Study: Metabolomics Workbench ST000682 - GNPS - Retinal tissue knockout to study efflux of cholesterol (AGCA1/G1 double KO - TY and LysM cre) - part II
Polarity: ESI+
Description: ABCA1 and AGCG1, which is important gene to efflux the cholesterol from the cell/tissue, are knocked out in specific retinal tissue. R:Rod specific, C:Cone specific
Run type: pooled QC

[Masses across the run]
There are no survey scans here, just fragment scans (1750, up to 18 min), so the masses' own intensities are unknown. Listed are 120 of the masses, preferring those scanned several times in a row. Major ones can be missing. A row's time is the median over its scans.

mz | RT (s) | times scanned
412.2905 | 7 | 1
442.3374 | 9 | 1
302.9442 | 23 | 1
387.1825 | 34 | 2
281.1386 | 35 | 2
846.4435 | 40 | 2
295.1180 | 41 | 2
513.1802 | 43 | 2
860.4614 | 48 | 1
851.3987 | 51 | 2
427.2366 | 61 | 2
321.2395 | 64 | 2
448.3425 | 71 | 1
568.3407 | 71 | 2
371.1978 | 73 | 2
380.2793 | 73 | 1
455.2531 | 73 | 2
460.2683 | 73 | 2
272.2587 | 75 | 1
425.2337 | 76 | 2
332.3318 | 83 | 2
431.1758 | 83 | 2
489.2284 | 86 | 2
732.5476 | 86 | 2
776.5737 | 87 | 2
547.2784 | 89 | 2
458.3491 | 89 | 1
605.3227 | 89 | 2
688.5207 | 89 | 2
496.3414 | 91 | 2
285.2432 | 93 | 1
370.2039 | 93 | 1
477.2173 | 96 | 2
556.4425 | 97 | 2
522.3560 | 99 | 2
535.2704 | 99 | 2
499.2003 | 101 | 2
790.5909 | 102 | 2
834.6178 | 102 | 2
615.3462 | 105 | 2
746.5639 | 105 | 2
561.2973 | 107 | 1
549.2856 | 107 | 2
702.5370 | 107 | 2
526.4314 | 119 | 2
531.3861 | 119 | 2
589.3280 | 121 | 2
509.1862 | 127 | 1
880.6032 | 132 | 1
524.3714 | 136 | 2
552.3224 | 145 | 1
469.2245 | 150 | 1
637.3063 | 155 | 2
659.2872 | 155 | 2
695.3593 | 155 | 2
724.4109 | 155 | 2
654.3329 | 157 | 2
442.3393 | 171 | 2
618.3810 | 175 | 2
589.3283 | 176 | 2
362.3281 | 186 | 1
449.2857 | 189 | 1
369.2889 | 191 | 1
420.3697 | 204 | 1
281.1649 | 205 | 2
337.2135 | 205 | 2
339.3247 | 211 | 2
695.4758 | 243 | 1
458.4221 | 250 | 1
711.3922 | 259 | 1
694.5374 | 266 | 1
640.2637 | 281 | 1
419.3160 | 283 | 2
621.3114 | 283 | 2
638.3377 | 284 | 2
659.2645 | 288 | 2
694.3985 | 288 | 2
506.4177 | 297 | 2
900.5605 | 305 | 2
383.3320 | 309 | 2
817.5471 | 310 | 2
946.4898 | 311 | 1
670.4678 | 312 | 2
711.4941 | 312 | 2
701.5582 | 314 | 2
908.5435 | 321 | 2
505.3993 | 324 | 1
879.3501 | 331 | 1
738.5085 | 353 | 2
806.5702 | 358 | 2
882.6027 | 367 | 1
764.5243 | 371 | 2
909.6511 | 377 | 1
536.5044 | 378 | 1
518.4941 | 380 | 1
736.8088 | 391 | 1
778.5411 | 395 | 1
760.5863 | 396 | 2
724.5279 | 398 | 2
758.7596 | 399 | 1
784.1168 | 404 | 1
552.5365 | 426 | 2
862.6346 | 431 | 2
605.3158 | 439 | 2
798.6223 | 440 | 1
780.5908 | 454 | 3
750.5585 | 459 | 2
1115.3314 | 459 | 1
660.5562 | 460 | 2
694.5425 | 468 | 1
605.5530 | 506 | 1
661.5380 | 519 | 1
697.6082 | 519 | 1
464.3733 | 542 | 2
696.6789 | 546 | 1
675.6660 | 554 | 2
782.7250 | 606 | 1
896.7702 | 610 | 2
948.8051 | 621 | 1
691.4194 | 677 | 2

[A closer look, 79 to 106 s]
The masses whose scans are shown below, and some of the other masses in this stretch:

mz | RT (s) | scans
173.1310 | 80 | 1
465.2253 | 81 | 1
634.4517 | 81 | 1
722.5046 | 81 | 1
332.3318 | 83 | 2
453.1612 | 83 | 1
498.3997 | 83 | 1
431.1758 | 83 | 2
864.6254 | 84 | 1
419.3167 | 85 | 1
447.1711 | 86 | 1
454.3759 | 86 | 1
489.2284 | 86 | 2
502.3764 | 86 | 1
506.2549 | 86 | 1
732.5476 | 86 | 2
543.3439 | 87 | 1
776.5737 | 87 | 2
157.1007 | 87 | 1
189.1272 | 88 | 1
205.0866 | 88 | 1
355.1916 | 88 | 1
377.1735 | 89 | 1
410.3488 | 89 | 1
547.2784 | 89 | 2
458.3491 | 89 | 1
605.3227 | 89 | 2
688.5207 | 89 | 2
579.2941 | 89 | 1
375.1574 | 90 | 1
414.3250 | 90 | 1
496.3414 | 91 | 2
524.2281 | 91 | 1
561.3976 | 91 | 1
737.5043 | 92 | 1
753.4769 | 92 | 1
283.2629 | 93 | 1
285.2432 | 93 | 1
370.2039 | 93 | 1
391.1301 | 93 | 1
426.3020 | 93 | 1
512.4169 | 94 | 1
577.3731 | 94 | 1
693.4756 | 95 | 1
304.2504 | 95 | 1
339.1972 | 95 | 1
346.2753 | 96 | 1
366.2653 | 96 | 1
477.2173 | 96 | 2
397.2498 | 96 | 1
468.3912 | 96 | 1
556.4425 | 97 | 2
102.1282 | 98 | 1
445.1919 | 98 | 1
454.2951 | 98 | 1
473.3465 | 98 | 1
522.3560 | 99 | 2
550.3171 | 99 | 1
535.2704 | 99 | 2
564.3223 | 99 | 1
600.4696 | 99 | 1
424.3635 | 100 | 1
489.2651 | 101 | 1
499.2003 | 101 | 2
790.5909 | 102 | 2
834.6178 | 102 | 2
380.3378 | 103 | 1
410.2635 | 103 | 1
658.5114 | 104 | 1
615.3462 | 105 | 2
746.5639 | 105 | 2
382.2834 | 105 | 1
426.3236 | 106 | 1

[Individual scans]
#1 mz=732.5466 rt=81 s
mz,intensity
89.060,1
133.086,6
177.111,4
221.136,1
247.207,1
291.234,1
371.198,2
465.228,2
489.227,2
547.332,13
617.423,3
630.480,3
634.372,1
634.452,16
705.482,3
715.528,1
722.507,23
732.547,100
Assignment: Tentative composition C36H78NO13+. (p = 0.76).
Peaks:
m/z 732.547 C36H78NO13+ precursor
m/z 634.452 C33H64NO10+
m/z 547.332 C24H51O13+ (C12H27N lost)
m/z 177.111 C8H17O4+
m/z 133.086 C6H13O3+

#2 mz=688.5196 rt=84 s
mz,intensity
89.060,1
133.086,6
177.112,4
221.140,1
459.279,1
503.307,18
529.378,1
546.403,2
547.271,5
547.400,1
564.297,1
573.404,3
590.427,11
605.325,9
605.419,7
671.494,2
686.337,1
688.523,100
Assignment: Tentative composition C34H74NO12+. This scan alone may not settle the call. (p = 0.71).
Peaks:
m/z 688.523 C34H74NO12+ precursor
m/z 671.494 C34H71O12+ (NH3 lost)
m/z 590.427 C31H60NO9+
m/z 503.307 C22H47O12+ (C12H27N lost)
m/z 459.279 C20H43O11+
m/z 177.112 C8H17O4+
m/z 133.086 C6H13O3+
m/z 89.060 C4H9O2+

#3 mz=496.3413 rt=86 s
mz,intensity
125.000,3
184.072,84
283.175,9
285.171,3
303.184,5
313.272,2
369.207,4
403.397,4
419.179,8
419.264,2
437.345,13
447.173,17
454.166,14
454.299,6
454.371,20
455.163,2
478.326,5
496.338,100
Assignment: Ion formula C24H51NO7P+; adduct and structure open. (p = 0.99). Likely class: Glycerophospholipids.
Peaks:
m/z 496.338 C24H51NO7P+ precursor
m/z 478.326 C24H49NO6P+ (H2O lost)
m/z 184.072 C5H15NO4P+

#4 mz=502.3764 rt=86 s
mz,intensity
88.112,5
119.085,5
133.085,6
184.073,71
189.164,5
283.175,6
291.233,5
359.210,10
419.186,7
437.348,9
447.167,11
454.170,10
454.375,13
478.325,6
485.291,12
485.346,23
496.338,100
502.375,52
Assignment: Precursor loses NH3 to 485.346. Small ions: 119.085 C9H11+, 88.112 C5H14N+.

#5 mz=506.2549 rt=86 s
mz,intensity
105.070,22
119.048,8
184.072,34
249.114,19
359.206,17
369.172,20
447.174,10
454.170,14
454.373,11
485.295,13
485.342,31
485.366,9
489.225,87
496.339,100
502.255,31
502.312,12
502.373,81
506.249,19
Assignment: Precursor loses NH3 to 489.225. Small ions: 105.070 C8H9+.

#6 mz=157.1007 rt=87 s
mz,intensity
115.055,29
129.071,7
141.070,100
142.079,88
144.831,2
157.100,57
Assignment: Ion formula C12H13+; adduct and structure open. (p = 1.00).
Peaks:
m/z 157.100 C12H13+ precursor
m/z 142.079 C11H10+•
m/z 141.070 C11H9+ (CH4 lost)

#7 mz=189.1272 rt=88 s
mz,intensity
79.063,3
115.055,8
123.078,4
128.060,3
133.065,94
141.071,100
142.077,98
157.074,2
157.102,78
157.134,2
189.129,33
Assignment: Ion formula C13H17O+; adduct and structure open. This scan alone may not settle the call. (p = 0.96).
Peaks:
m/z 189.129 C13H17O+ precursor
m/z 157.102 C12H13+ (CH4O lost)
m/z 142.077 C11H10+•
m/z 133.065 C9H9O+ (C4H8 lost)
Structure candidates for C13H16O [M+H]+, most likely first:
1-(4-ethylphenyl)-3-methylbut-2-en-1-one, CCc1ccc(C(=O)C=C(C)C)cc1: 11%
something else: 89%

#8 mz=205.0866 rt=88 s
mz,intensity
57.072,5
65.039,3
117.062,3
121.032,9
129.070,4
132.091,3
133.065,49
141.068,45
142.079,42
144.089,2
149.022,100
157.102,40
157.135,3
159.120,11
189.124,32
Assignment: Ion formula C12H13O3+; adduct and structure open. This scan alone may not settle the call.

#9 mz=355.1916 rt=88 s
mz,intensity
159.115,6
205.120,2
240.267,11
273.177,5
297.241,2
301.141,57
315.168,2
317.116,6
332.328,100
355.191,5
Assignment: Tentative composition C22H27O4+. Another ion of the same compound would help confirm this. Much of the strong signal is not assigned to this ion.

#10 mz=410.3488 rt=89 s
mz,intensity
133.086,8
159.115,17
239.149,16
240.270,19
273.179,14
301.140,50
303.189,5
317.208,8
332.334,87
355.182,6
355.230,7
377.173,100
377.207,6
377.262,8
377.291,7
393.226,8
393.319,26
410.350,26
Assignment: Tentative composition C21H48NO6+. This scan alone may not settle the call. Much of the strong signal is not assigned to this ion.

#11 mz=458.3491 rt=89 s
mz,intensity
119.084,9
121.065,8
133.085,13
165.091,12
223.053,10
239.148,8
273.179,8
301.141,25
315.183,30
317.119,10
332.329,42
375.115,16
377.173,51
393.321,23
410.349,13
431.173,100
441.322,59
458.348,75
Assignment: Tentative composition C25H48NO6+. This scan alone may not settle the call.

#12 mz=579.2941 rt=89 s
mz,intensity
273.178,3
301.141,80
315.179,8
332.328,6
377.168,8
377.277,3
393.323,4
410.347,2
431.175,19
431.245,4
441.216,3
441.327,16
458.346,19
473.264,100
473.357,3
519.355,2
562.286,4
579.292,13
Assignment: Tentative composition C32H44NaO8+. (p = 0.61).
Peaks:
m/z 579.292 C32H44NaO8+ precursor
m/z 473.264 C29H38NaO4+ (C3H6O4 lost)
m/z 301.141 C16H22NaO4+

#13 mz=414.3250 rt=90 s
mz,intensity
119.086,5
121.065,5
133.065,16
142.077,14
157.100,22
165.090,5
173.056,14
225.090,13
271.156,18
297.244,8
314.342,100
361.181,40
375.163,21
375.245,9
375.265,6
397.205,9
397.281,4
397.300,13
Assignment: Small ions: 121.065 C8H9O+, 119.086 C9H11+.

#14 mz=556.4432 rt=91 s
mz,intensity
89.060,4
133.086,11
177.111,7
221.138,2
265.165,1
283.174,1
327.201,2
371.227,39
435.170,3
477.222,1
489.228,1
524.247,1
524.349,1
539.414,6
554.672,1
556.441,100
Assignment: [M+NH4]+ of C28H58O9; probably Octaethylene glycol monododecyl ether, CCCCCCCCCCCCOCCOCCOCCOCCOCCOCCOCCOCCO or a near isomer. (p = 0.71).
Peaks:
m/z 556.441 C28H62NO9+ precursor
m/z 539.414 C28H59O9+ (NH3 lost)
m/z 371.227 C16H35O9+ (C12H27N lost)
m/z 327.201 C14H31O8+
m/z 177.111 C8H17O4+
m/z 133.086 C6H13O3+
m/z 89.060 C4H9O2+

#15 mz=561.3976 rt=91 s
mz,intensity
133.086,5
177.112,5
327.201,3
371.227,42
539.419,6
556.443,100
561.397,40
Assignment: Tentative composition C28H58NaO9+. Much of the strong signal is not assigned to this ion.

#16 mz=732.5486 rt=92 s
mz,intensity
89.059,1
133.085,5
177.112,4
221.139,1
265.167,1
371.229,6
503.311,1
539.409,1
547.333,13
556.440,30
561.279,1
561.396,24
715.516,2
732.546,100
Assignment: Tentative composition C36H78NO13+. This scan alone may not settle the call.

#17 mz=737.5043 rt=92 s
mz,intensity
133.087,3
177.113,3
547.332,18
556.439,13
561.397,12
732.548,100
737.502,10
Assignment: Tentative composition C36H74NaO13+. Another ion of the same compound would help confirm this. Much of the strong signal is not assigned to this ion.

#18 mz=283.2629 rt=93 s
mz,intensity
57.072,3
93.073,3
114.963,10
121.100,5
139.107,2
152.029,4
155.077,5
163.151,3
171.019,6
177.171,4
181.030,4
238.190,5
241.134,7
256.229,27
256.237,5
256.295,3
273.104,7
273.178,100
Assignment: Tentative composition C18H35O2+. The call may need more than this one scan. Much of the strong signal is not assigned to this ion.

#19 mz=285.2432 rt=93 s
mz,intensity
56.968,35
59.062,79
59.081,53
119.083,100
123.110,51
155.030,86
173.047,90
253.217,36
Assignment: Tentative composition C17H33O3+. Possibly formed in the source.

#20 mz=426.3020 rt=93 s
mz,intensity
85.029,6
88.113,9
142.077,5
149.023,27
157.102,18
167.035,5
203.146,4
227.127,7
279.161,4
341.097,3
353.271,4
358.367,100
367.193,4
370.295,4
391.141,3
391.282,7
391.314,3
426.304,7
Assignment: Tentative composition C27H40NO3+. The call may need more than this one scan.

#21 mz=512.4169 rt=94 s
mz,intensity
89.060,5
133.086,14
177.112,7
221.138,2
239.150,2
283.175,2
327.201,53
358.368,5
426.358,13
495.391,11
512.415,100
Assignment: Ion formula C26H58NO8+; adduct and structure open. (p = 0.99). Likely class: Organooxygen compounds.
Peaks:
m/z 512.415 C26H58NO8+ precursor
m/z 495.391 C26H55O8+ (NH3 lost)
m/z 426.358 C25H48NO4+
m/z 358.368 C22H48NO2+ (C4H10O6 lost)
m/z 327.201 C14H31O8+ (C12H27N lost)
m/z 221.138 C10H21O5+
m/z 177.112 C8H17O4+
m/z 133.086 C6H13O3+
m/z 89.060 C4H9O2+

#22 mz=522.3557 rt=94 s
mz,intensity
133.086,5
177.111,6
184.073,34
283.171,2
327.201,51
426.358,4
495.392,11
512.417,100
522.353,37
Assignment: Ion formula C26H53NO7P+; adduct and structure open.

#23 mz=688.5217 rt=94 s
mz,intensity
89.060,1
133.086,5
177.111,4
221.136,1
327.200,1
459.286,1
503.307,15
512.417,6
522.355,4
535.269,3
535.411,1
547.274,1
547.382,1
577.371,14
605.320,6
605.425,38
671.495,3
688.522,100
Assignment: Ion C34H74NO12+, likely [M+NH4]+ of C34H70O12; structure open.

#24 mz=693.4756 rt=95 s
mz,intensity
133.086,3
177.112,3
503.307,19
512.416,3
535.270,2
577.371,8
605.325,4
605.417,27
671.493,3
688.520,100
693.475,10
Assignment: Tentative composition C34H70NaO12+. Another ion of the same compound would help confirm this. Much of the strong signal is not assigned to this ion.

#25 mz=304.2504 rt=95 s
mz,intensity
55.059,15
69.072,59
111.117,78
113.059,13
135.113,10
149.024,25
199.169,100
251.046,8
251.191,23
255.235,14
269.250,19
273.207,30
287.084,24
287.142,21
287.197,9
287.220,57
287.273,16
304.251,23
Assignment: Tentatively 2,2,4-Trimethyl-1,3-pentadienol diisobutyrate, CC(C)C(=O)OCC(C)(C)C(OC(=O)C(C)C)C(C)C (C16H30O4, [M+NH4]+). This scan alone may not settle the call. (p = 0.54).
Peaks:
m/z 304.251 C16H34NO4+ precursor
m/z 287.220 C16H31O4+ (NH3 lost)
m/z 273.207 C15H29O4+ (CH5N lost)
m/z 199.169 C12H23O2+ (C4H11NO2 lost)
m/z 113.059 C6H9O2+
m/z 111.117 C8H15+ (C8H19NO4 lost)
Structure candidates for C16H30O4 [M+NH4]+, most likely first:
2,2,4-Trimethyl-1,3-pentadienol diisobutyrate, CC(C)C(=O)OCC(C)(C)C(OC(=O)C(C)C)C(C)C: 54%
2,4,4-trimethylpentane-1,3-diyl bis(2-methylpropanoate), CC(C)C(=O)OCC(C)C(OC(=O)C(C)C)C(C)(C)C: 4%
something else: 42%

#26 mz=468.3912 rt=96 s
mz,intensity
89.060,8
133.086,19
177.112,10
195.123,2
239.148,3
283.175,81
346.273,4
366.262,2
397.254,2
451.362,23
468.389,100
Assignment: Ion C24H54NO7+, likely [M+NH4]+ of C24H50O7; structure open. (p = 0.98). Likely class: Organooxygen compounds.
Peaks:
m/z 468.389 C24H54NO7+ precursor
m/z 451.362 C24H51O7+ (NH3 lost)
m/z 283.175 C12H27O7+ (C12H27N lost)
Structure candidates for C24H50O7 [M+NH4]+, most likely first:
Hexaethylene glycol monododecyl ether, CCCCCCCCCCCCOCCOCCOCCOCCOCCOCCO: 45%
CCCCCCCCCCC(C)OCCOCCOCCOCCOCCOCCO (in silico): 4%
CCCCCCCC(CCCC)OCCOCCOCCOCCOCCOCCO: 3%
something else: 48%

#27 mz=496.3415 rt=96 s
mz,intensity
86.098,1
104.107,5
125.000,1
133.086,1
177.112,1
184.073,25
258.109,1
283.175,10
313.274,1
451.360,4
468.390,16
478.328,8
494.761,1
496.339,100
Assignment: Fragments are those of a lysophosphatidylcholine. Mass fits LPC 16:0, C24H50NO7P, as [M+H]+. Branching and the place of the chain on the backbone are not determined.
Peaks:
m/z 496.339 C24H51NO7P+ precursor
m/z 478.328 C24H49NO6P+ (H2O lost)
m/z 313.274 C19H37O3+ (C5H14NO4P lost)
m/z 184.073 C5H15NO4P+
m/z 125.000 C2H6O4P+
m/z 104.107 C5H14NO+

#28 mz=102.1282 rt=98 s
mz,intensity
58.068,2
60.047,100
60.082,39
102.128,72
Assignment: Tentative composition C6H16N+.

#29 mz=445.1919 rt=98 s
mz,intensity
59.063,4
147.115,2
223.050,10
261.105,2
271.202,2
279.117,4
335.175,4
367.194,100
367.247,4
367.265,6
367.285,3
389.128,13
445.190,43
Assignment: Precursor loses C4H8 to 389.128. Formula candidates: C22H29N4O4S+ 0.08.

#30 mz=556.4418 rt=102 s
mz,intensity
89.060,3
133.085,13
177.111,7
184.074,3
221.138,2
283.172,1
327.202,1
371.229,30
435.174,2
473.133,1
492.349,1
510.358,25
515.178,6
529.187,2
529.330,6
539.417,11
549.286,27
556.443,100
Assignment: Tentative composition C28H62NO9+. The call may need more than this one scan. (p = 0.64).
Peaks:
m/z 556.443 C28H62NO9+ precursor
m/z 539.417 C28H59O9+ (NH3 lost)
m/z 371.229 C16H35O9+ (C12H27N lost)
m/z 327.202 C14H31O8+
m/z 221.138 C10H21O5+
m/z 177.111 C8H17O4+
m/z 133.085 C6H13O3+
m/z 89.060 C4H9O2+
Structure candidates for C28H58O9 [M+NH4]+, most likely first:
Octaethylene glycol monododecyl ether, CCCCCCCCCCCCOCCOCCOCCOCCOCCOCCOCCOCCO: 39%
something else: 61%

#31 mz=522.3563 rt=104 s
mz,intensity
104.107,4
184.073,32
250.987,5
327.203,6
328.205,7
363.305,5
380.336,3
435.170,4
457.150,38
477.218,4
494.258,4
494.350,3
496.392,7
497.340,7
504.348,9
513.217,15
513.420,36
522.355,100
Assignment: Level 3: LPC 18:1 | C26H52NO7P | [M+H]+.
Peaks:
m/z 522.355 C26H53NO7P+ precursor
m/z 184.073 C5H15NO4P+
m/z 104.107 C5H14NO+

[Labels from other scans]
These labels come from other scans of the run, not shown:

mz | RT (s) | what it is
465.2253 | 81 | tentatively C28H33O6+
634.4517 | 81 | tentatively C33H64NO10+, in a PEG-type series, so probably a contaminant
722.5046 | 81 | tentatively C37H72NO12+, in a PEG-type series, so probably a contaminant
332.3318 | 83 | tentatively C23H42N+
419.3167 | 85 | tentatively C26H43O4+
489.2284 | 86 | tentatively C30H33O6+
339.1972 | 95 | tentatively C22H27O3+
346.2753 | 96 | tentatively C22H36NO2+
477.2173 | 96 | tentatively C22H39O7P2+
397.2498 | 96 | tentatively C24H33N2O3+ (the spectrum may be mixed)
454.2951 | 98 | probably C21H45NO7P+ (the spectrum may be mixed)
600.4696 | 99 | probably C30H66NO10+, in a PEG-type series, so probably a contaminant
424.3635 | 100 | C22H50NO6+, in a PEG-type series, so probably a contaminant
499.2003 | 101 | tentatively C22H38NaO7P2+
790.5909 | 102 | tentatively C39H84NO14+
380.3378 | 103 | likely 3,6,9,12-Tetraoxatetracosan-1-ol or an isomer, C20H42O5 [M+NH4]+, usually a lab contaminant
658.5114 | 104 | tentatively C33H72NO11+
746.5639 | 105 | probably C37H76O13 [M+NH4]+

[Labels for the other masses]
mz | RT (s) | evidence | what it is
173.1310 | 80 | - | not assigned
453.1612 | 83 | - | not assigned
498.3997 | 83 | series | likely an ethoxylated polymer, one of a series 44.026 Da apart in neutral mass
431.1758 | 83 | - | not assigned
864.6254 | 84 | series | likely an ethoxylated polymer, one of a series 44.026 Da apart in neutral mass
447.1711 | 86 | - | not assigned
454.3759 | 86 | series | likely an ethoxylated polymer, one of a series 44.026 Da apart in neutral mass
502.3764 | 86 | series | likely an ethoxylated polymer, one of a series 44.026 Da apart in neutral mass
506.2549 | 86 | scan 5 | not assigned
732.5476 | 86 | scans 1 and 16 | tentatively C36H78NO13+, in a PEG-type series, so probably a contaminant
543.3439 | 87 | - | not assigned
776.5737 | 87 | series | likely an ethoxylated polymer, one of a series 44.026 Da apart in neutral mass
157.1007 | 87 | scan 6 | C12H13+
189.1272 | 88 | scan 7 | probably C13H17O+
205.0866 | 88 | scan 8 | probably C12H13O3+
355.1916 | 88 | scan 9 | tentatively C22H27O4+ (the spectrum may be mixed)
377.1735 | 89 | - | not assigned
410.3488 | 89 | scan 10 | tentatively C21H48NO6+ (the spectrum may be mixed), in a PEG-type series, so probably a contaminant
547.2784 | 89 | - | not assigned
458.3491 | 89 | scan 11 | tentatively C25H48NO6+, in a PEG-type series, so probably a contaminant
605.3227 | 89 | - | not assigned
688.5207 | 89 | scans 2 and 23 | probably C34H70O12 [M+NH4]+, in a PEG-type series, so probably a contaminant
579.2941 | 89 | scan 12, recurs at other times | tentatively C32H44NaO8+ (perhaps background, or a peak's tail)
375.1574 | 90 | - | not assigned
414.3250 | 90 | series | likely an ethoxylated polymer, one of a series 44.026 Da apart in neutral mass
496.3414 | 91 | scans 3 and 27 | LPC 16:0, C24H50NO7P [M+H]+
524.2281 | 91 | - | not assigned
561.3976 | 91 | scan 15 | tentatively C28H58NaO9+ (the spectrum may be mixed)
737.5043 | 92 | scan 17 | tentatively C36H74NaO13+ (the spectrum may be mixed)
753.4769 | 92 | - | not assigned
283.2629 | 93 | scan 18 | tentatively C18H35O2+ (the spectrum may be mixed)
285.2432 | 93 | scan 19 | tentatively C17H33O3+
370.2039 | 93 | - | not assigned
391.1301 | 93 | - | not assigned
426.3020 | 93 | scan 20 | tentatively C27H40NO3+
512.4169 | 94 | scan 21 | C26H58NO8+, in a PEG-type series, so probably a contaminant
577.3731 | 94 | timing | probably [M+K]+ of the molecule that gives 556.4425 (likely Octaethylene glycol monododecyl ether or an isomer), usually a lab contaminant
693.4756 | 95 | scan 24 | tentatively C34H70NaO12+ (the spectrum may be mixed)
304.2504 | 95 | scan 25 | tentatively 2,2,4-Trimethyl-1,3-pentadienol diisobutyrate, C16H30O4 [M+NH4]+, usually a lab contaminant
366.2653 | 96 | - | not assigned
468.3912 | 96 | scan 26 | probably C24H50O7 [M+NH4]+, in a PEG-type series, so probably a contaminant
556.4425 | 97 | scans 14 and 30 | likely Octaethylene glycol monododecyl ether or an isomer, C28H58O9 [M+NH4]+, usually a lab contaminant
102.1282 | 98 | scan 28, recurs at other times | tentatively C6H16N+ (perhaps background, or a peak's tail)
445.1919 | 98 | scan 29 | not assigned
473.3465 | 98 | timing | probably [M+Na]+ of the molecule that gives 468.3912 (C24H50O7), in a PEG-type series, so probably a contaminant
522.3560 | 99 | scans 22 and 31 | LPC 18:1, C26H52NO7P [M+H]+
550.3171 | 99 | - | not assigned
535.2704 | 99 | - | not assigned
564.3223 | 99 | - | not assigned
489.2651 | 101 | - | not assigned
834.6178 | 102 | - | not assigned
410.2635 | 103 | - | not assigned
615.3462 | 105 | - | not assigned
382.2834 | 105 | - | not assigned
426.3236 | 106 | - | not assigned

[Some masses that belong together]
- At 96 s, 2 masses probably come from one molecule, C24H50O7, in a PEG-type series, so probably a contaminant: 468.3912 [M+NH4]+ and 473.3465 [M+Na]+.
- At 97 s, 2 masses probably come from one molecule, likely Octaethylene glycol monododecyl ether or an isomer (C28H58O9), usually a lab contaminant: 556.4425 [M+NH4]+ and 577.3731 [M+K]+.